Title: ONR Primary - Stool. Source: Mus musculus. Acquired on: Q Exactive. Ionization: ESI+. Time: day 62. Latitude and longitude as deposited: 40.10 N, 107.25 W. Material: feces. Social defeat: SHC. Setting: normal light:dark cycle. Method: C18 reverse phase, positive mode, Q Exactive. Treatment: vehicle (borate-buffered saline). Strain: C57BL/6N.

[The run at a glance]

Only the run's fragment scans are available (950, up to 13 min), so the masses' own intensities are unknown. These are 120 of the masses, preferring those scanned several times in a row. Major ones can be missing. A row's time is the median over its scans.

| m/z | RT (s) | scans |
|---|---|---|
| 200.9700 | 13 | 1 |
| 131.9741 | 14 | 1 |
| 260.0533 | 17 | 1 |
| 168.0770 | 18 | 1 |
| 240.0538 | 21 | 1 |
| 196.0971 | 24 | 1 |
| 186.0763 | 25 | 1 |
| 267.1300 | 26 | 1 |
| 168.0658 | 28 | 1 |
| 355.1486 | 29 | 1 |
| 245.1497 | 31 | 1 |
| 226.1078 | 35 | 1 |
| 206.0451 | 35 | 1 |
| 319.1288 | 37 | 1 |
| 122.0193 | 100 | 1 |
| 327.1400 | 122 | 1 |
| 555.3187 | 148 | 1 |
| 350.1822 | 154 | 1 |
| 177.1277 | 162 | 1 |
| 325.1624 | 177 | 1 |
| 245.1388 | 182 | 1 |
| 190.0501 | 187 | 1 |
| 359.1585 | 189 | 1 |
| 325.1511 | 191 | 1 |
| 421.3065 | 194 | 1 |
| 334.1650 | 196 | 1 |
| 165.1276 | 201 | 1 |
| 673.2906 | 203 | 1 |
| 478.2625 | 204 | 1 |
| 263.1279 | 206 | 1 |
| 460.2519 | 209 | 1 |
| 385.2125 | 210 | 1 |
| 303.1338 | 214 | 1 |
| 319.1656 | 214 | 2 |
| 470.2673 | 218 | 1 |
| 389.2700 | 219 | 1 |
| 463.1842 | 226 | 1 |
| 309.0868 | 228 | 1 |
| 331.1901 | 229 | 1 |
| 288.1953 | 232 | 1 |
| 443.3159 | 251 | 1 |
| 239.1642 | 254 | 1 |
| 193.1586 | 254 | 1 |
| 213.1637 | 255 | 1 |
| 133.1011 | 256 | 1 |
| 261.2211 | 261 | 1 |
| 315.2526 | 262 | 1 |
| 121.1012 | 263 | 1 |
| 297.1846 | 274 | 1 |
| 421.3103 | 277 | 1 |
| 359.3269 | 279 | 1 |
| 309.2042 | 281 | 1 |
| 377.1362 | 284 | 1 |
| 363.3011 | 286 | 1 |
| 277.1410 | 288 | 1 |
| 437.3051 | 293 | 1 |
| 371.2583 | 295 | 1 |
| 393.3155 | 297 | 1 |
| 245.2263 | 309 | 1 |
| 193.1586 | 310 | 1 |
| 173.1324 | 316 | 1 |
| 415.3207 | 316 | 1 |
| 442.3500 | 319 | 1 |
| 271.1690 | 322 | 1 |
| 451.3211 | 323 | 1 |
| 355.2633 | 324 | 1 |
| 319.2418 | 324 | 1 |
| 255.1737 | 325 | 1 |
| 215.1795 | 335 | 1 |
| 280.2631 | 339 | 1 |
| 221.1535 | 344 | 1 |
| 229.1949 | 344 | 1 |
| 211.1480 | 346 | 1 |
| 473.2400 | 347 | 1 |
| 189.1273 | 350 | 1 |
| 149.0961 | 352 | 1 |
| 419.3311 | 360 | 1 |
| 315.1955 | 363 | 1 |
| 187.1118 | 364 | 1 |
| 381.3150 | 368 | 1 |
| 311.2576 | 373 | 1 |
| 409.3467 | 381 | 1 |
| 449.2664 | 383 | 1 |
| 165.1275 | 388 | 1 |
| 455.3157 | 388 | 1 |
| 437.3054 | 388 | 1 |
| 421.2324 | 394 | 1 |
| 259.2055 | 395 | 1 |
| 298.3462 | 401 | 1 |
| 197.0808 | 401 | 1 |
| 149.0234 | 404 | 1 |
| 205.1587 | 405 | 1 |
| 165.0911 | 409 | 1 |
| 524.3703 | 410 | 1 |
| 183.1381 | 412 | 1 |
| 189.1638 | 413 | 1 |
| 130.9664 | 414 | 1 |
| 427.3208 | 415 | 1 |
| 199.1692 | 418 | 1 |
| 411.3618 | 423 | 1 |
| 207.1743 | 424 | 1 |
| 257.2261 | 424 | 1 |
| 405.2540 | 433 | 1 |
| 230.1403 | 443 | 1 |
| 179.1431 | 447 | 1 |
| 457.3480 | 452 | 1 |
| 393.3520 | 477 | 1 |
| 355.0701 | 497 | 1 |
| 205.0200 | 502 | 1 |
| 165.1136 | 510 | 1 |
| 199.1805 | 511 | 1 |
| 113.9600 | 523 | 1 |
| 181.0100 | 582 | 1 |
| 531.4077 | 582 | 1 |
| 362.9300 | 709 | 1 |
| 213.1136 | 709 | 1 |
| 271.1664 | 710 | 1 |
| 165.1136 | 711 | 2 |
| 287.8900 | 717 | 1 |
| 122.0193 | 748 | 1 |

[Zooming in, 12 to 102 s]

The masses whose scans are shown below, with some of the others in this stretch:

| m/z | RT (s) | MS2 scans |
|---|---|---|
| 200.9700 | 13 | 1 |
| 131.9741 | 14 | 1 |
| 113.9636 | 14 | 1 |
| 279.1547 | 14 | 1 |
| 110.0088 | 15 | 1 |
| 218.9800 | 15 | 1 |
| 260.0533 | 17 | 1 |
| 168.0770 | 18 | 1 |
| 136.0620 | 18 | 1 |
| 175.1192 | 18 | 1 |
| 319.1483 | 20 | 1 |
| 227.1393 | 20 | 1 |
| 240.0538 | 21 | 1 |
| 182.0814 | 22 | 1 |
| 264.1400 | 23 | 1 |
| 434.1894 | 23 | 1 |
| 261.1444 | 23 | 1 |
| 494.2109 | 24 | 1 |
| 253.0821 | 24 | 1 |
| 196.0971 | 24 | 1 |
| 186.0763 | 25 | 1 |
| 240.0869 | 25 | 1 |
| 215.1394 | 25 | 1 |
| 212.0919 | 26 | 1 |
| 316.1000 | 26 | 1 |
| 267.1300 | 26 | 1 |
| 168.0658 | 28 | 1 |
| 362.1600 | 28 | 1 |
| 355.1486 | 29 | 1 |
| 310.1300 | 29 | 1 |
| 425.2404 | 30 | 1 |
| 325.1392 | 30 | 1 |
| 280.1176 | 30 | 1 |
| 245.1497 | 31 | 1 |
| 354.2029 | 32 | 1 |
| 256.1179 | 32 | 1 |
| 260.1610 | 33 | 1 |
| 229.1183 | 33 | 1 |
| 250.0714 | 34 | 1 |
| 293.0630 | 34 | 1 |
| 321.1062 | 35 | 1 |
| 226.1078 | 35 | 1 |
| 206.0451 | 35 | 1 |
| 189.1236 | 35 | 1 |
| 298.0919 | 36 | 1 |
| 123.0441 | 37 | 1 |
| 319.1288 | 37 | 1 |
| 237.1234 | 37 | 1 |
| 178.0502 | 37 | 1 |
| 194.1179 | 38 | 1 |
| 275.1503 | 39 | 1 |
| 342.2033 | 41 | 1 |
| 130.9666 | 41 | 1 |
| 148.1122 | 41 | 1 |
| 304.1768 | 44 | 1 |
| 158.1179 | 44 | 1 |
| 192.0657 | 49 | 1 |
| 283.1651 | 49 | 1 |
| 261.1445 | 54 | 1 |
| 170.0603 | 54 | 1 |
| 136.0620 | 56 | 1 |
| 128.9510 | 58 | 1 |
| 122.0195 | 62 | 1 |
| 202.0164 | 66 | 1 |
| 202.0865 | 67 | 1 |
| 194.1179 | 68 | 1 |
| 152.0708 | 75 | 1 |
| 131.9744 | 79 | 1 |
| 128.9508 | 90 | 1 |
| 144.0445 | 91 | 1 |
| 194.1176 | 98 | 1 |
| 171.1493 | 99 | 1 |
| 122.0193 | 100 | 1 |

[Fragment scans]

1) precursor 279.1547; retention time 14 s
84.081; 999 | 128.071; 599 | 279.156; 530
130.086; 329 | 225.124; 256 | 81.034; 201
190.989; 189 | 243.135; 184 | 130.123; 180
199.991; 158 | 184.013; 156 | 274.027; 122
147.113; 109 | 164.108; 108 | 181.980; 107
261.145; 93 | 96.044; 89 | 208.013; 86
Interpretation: C11H23N2O6+; most likely C11H22N2O6 as [M+H]+. No structure assigned. Confidence 0.92.
Ranked candidates for C11H22N2O6 [M+H]+:
NC(CCCCNCC(=O)C(O)C(O)CO)C(=O)O: 0.48
NC(CCCCNCC1(O)OCC(O)C1O)C(=O)O: 0.08
none of these: 0.44
Peak formulas, by exact mass:
81.034 = C5H5O+
84.081 = C5H10N+
96.044 = C5H6NO+
128.071 = C6H10NO2+
130.086 = C6H12NO2+
130.123 = C7H16NO+
147.113 = C6H15N2O2+
164.108 = C10H14NO+
225.124 = C11H17N2O3+
243.135 = C11H19N2O4+
261.145 = C11H21N2O5+
279.156 = precursor

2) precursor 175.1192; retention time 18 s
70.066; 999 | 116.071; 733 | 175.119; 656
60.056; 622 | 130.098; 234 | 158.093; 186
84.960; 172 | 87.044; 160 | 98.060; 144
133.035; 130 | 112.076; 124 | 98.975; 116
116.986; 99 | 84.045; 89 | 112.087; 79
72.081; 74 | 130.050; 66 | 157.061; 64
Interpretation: Composition C6H15N4O2+; not identified further. Possibly formed in the source. Confidence 1.00.
Peak formulas, by exact mass:
70.066 = C4H8N+
72.081 = C4H10N+
84.045 = C4H6NO+
87.044 = C4H7O2+
98.060 = C5H8NO+
112.087 = C5H10N3+
116.071 = C5H10NO2+
130.098 = C5H12N3O+
158.093 = C6H12N3O2+
175.119 = precursor

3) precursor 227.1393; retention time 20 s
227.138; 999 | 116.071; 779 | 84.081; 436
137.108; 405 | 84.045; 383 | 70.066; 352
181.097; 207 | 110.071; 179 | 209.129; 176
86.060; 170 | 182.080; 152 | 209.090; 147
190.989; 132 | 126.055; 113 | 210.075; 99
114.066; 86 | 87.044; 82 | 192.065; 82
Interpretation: C11H19N2O3+; most likely C11H18N2O3 as [M+H]+. No structure assigned. Confidence 0.76. Likely class: Carboxylic acids and derivatives.
Peak formulas, by exact mass:
70.066 = C4H8N+
84.045 = C4H6NO+
84.081 = C5H10N+
86.060 = C4H8NO+
87.044 = C4H7O2+
116.071 = C5H10NO2+
126.055 = C6H8NO2+
137.108 = C8H13N2+
181.097 = C9H13N2O2+
209.129 = C11H17N2O2+
227.138 = precursor

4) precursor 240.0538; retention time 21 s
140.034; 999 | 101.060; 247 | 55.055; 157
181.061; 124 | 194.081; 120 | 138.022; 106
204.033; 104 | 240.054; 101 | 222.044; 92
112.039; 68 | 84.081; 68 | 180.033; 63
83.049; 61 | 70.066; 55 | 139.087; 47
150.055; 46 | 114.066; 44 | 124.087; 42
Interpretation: Composition C7H14NO6S+; not identified further. Confidence 0.94.
Ranked candidates for C7H15NO7S [M+H-H2O]+:
O=CC(O)C(O)C(O)CNCCS(=O)(=O)O (in silico): 0.13
O=S(=O)(O)CCNCC1OC(O)C(O)C1O (in silico): 0.06
none of these: 0.81
Peak formulas, by exact mass:
55.055 = C4H7+
70.066 = C4H8N+
83.049 = C5H7O+
84.081 = C5H10N+
101.060 = C5H9O2+
112.039 = C5H6NO2+
138.022 = C3H8NO3S+
140.034 = C6H6NO3+
180.033 = C5H10NO4S+
204.033 = C7H10NO4S+
222.044 = C7H12NO5S+
240.054 = precursor

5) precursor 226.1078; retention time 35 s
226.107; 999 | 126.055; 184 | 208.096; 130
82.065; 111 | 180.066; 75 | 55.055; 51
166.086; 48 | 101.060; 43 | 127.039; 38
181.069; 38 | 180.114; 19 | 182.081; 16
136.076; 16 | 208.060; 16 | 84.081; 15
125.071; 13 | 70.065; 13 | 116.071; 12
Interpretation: C11H16NO4+; most likely C11H15NO4 as [M+H]+. No structure assigned. Confidence 0.72.
Peak formulas, by exact mass:
55.055 = C4H7+
70.065 = C4H8N+
82.065 = C5H8N+
84.081 = C5H10N+
101.060 = C5H9O2+
116.071 = C5H10NO2+
126.055 = C6H8NO2+
127.039 = C6H7O3+
136.076 = C8H10NO+
166.086 = C9H12NO2+
180.066 = C9H10NO3+
182.081 = C9H12NO3+
208.096 = C11H14NO3+
226.107 = precursor

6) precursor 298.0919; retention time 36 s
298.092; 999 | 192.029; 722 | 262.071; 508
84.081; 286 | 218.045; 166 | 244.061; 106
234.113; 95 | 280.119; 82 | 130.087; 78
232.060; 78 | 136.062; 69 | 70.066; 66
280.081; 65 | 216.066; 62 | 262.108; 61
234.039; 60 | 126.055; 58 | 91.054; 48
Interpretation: C13H16NO7+; most likely C13H15NO7 as [M+H]+. No structure assigned. This scan alone may not settle the call. Confidence 0.81.
Peak formulas, by exact mass:
70.066 = C4H8N+
84.081 = C5H10N+
91.054 = C7H7+
126.055 = C6H8NO2+
130.087 = C6H12NO2+
136.062 = C4H10NO4+
192.029 = C9H6NO4+
216.066 = C12H10NO3+
218.045 = C11H8NO4+
232.060 = C12H10NO4+
234.039 = C11H8NO5+
244.061 = C13H10NO4+
262.071 = C13H12NO5+
280.081 = C13H14NO6+
298.092 = precursor

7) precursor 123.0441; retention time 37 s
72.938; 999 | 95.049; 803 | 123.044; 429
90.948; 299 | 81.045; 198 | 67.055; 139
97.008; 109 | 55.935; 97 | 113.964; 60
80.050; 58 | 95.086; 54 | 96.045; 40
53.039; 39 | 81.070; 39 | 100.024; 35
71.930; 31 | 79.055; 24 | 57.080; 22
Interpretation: C7H7O2+; most likely C7H6O2 as [M+H]+. No structure assigned.

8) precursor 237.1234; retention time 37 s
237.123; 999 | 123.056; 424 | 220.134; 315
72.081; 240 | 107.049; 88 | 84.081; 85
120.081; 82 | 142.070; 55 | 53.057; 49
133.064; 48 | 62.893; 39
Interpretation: C12H17N2O3+; most likely C12H16N2O3 as [M+H]+. No structure assigned. This scan alone may not settle the call. Confidence 0.71.
Peak formulas, by exact mass:
72.081 = C4H10N+
84.081 = C5H10N+
107.049 = C7H7O+
120.081 = C8H10N+
123.056 = C6H7N2O+
237.123 = precursor

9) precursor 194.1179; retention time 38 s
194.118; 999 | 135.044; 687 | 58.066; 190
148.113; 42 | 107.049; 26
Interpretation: Tentatively (4-carboxyphenyl)methyl-trimethylazanium, C[N+](C)(C)Cc1ccc(C(=O)O)cc1 (C11H16NO2, [M]+). Confidence 0.58.
Ranked candidates for C11H16NO2 [M]+:
(4-carboxyphenyl)methyl-trimethylazanium, C[N+](C)(C)Cc1ccc(C(=O)O)cc1: 0.58
(3-carboxyphenyl)methyl-trimethylazanium, C[N+](C)(C)Cc1cccc(C(=O)O)c1: 0.06
none of these: 0.36
Peak formulas, by exact mass:
58.066 = C3H8N+
135.044 = C8H7O2+
148.113 = C10H14N+
194.118 = precursor

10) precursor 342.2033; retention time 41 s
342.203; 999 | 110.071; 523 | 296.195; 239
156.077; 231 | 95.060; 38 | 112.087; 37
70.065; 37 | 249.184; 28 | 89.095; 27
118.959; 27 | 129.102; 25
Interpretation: C16H28N3O5+; most likely C16H27N3O5 as [M+H]+. No structure assigned. Confidence 0.87. Likely class: Carboxylic acids and derivatives.
Ranked candidates for C16H27N3O5 [M+H]+:
O=C(CC(O)CCCCCCCO)NC(Cc1cnc[nH]1)C(=O)O (in silico): 0.16
none of these: 0.84
Peak formulas, by exact mass:
70.065 = C4H8N+
95.060 = C5H7N2+
110.071 = C5H8N3+
112.087 = C5H10N3+
129.102 = C6H13N2O+
156.077 = C6H10N3O2+
342.203 = precursor

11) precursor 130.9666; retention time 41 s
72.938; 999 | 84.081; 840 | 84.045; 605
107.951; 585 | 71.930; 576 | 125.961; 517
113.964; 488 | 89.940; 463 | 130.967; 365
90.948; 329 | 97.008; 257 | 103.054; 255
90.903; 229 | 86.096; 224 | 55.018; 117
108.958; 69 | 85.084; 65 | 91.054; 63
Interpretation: Reads as inorganic or metal-containing ion. Confidence 0.80.

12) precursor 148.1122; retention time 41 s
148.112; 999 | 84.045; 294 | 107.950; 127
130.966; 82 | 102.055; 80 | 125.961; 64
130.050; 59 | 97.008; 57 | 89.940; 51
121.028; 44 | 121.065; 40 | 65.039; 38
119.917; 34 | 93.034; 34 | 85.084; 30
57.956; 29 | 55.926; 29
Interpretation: Best ion formula, uncertain: C10H14N+. Possibly formed in the source.

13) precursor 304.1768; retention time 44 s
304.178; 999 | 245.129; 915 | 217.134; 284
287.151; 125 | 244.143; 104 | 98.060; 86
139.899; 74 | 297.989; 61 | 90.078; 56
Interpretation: [M+H]+ of C15H21N5O2; probably N=C(N)NCCCC1NC(=O)C(Cc2ccccc2)NC1=O or a near isomer. Confidence 0.73. Likely class: Carboxylic acids and derivatives.
Peak formulas, by exact mass:
98.060 = C5H8NO+
217.134 = C13H17N2O+
245.129 = C14H17N2O2+
287.151 = C15H19N4O2+
304.178 = precursor

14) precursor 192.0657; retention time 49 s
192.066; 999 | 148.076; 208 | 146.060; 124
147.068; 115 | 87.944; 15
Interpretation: C10H10NO3+; most likely C10H9NO3 as [M+H]+. No structure assigned. Confidence 0.89.
Peak formulas, by exact mass:
146.060 = C9H8NO+
147.068 = C9H9NO+•
148.076 = C9H10NO+
192.066 = precursor

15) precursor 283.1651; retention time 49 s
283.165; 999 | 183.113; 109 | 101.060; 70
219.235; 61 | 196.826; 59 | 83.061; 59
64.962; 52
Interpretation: Best ion formula, uncertain: C14H23N2O4+. Another ion of the same compound would help confirm this. Confidence 0.58.
Peak formulas, by exact mass:
83.061 = C4H7N2+
101.060 = C5H9O2+
183.113 = C9H15N2O2+
283.165 = precursor

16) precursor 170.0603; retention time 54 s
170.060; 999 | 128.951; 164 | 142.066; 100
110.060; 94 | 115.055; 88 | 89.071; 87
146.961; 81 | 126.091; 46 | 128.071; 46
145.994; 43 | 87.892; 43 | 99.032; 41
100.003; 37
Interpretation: Composition C11H8NO+; not identified further. Possibly formed in the source.

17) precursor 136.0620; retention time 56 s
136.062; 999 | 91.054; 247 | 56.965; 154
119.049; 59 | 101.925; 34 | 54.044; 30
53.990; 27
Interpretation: Best ion formula, uncertain: C5H6N5+.

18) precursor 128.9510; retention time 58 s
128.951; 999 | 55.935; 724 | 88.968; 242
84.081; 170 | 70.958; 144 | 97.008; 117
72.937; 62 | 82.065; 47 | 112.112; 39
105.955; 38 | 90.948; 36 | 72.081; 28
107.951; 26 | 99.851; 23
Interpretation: Reads as inorganic or metal-containing ion. Confidence 0.80.

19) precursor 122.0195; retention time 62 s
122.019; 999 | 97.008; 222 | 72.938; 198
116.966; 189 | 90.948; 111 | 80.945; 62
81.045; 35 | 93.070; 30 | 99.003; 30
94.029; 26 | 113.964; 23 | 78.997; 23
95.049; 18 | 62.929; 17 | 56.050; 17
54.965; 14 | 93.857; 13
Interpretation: No annotation.

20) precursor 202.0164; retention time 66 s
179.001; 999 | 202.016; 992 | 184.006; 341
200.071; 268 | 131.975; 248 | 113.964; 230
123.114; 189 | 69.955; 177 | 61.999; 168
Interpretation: Likely iron adduct ion: FeC6H12NO3+. Confidence 0.58.

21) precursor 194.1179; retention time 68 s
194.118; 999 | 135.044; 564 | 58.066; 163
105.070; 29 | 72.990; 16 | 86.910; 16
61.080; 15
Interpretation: Tentatively (4-carboxyphenyl)methyl-trimethylazanium, C[N+](C)(C)Cc1ccc(C(=O)O)cc1 (C11H16NO2, [M]+). Confidence 0.57.
Ranked candidates for C11H16NO2 [M]+:
(4-carboxyphenyl)methyl-trimethylazanium, C[N+](C)(C)Cc1ccc(C(=O)O)cc1: 0.57
(3-carboxyphenyl)methyl-trimethylazanium, C[N+](C)(C)Cc1cccc(C(=O)O)c1: 0.06
none of these: 0.37
Peak formulas, by exact mass:
58.066 = C3H8N+
105.070 = C8H9+
135.044 = C8H7O2+
194.118 = precursor

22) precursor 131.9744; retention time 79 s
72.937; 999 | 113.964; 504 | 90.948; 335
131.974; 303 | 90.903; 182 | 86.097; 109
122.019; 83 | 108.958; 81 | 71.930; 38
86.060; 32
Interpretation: Reads as inorganic or metal-containing ion. Confidence 0.80.

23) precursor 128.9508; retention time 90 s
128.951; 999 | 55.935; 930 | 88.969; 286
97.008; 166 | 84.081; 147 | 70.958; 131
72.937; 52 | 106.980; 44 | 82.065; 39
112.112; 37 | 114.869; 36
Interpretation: Reads as inorganic or metal-containing ion. Confidence 0.80.

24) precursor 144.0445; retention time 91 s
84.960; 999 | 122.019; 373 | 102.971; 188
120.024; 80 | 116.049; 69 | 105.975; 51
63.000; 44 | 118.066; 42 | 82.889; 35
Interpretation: Best ion formula, uncertain: C9H6NO+. This scan alone may not settle the call. Much of the strong signal is not assigned to this ion.

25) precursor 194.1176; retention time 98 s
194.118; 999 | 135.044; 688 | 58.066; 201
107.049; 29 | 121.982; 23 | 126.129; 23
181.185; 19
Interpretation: Tentatively (4-carboxyphenyl)methyl-trimethylazanium, C[N+](C)(C)Cc1ccc(C(=O)O)cc1 (C11H16NO2, [M]+). Confidence 0.58.
Ranked candidates for C11H16NO2 [M]+:
(4-carboxyphenyl)methyl-trimethylazanium, C[N+](C)(C)Cc1ccc(C(=O)O)cc1: 0.58
(3-carboxyphenyl)methyl-trimethylazanium, C[N+](C)(C)Cc1cccc(C(=O)O)c1: 0.06
none of these: 0.36
Peak formulas, by exact mass:
58.066 = C3H8N+
107.049 = C7H7O+
135.044 = C8H7O2+
194.118 = precursor

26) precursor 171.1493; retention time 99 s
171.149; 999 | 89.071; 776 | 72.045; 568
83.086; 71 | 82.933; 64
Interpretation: C9H19N2O+; most likely C9H18N2O as [M+H]+. No structure assigned. Confidence 0.90.
Ranked candidates for C9H18N2O [M+H]+:
3-Cyclohexyl-1,1-dimethylurea, CN(C)C(=O)NC1CCCCC1: 0.28
none of these: 0.72
Peak formulas, by exact mass:
72.045 = C3H6NO+
83.086 = C6H11+
89.071 = C3H9N2O+
171.149 = precursor

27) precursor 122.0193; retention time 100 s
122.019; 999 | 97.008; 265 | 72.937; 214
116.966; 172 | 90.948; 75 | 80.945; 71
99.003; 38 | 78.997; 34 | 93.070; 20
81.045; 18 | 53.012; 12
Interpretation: Unknown.

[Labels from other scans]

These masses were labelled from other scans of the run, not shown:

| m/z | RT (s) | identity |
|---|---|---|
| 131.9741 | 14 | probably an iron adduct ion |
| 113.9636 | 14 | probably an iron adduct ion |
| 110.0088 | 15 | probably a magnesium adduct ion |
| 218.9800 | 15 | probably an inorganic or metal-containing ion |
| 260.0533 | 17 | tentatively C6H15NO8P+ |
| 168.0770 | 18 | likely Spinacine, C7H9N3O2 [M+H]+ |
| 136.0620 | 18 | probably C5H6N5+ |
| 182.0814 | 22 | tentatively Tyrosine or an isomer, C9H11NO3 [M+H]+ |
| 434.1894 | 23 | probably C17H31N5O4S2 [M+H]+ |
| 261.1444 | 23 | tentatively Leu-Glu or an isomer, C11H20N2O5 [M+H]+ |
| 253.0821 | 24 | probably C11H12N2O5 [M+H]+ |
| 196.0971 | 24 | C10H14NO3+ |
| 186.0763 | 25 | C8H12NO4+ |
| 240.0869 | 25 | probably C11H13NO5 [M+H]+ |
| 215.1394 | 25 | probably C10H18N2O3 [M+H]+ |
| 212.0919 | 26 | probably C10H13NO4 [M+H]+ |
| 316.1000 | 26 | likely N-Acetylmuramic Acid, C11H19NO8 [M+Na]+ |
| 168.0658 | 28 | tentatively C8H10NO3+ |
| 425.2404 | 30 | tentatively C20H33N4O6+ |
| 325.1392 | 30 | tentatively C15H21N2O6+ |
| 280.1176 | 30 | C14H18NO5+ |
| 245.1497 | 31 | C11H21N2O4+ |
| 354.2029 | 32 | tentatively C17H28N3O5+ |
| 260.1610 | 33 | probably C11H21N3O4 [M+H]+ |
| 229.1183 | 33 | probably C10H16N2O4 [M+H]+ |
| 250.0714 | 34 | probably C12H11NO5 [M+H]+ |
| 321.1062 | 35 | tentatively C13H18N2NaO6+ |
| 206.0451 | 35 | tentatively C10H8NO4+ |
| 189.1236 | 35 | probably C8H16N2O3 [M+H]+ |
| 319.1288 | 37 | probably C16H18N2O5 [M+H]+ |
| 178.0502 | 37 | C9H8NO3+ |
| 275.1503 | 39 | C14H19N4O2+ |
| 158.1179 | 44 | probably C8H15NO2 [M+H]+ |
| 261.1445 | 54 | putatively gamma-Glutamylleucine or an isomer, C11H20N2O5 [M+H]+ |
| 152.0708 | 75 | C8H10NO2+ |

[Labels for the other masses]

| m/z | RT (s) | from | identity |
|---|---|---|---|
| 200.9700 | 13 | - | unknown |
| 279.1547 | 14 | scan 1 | probably C11H22N2O6 [M+H]+ |
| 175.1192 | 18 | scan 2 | C6H15N4O2+ |
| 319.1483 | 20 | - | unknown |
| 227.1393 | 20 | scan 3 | probably C11H18N2O3 [M+H]+ |
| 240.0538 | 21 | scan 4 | C7H14NO6S+ |
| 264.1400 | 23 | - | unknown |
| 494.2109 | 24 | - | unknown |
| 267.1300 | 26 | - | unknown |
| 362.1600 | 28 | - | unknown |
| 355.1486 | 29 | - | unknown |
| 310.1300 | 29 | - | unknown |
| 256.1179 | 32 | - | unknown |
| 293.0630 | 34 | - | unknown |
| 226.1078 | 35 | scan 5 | probably C11H15NO4 [M+H]+ |
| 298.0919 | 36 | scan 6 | probably C13H15NO7 [M+H]+ |
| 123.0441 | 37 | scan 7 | probably C7H6O2 [M+H]+ |
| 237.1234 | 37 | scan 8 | probably C12H16N2O3 [M+H]+ |
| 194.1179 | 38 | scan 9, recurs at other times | tentatively (4-carboxyphenyl)methyl-trimethylazanium, C11H16NO2 [M]+, usually a lab contaminant (perhaps background, or a peak's tail) |
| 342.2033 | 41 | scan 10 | probably C16H27N3O5 [M+H]+ |
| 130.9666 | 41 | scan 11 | probably an inorganic or metal-containing ion |
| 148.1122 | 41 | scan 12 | tentatively C10H14N+ |
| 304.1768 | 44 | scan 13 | likely N=C(N)NCCCC1NC(=O)C(Cc2ccccc2)NC1=O or an isomer, C15H21N5O2 [M+H]+ |
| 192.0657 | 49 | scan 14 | probably C10H9NO3 [M+H]+ |
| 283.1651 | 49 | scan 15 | tentatively C14H23N2O4+ |
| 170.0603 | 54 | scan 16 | probably C11H8NO+ |
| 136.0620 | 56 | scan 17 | tentatively C5H6N5+ |
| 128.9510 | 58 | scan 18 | probably an inorganic or metal-containing ion |
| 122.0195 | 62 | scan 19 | unknown |
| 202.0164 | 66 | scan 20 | probably an iron adduct ion |
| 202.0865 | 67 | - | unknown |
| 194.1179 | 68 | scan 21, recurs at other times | tentatively (4-carboxyphenyl)methyl-trimethylazanium, C11H16NO2 [M]+, usually a lab contaminant (perhaps background, or a peak's tail) |
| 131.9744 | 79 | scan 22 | probably an inorganic or metal-containing ion |
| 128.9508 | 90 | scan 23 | probably an inorganic or metal-containing ion |
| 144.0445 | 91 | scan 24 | tentatively C9H6NO+ (the spectrum may be mixed) |
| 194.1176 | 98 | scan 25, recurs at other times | tentatively (4-carboxyphenyl)methyl-trimethylazanium, C11H16NO2 [M]+, usually a lab contaminant (perhaps background, or a peak's tail) |
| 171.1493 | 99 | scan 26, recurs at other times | probably C9H18N2O [M+H]+ (perhaps background, or a peak's tail) |
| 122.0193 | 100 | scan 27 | unknown |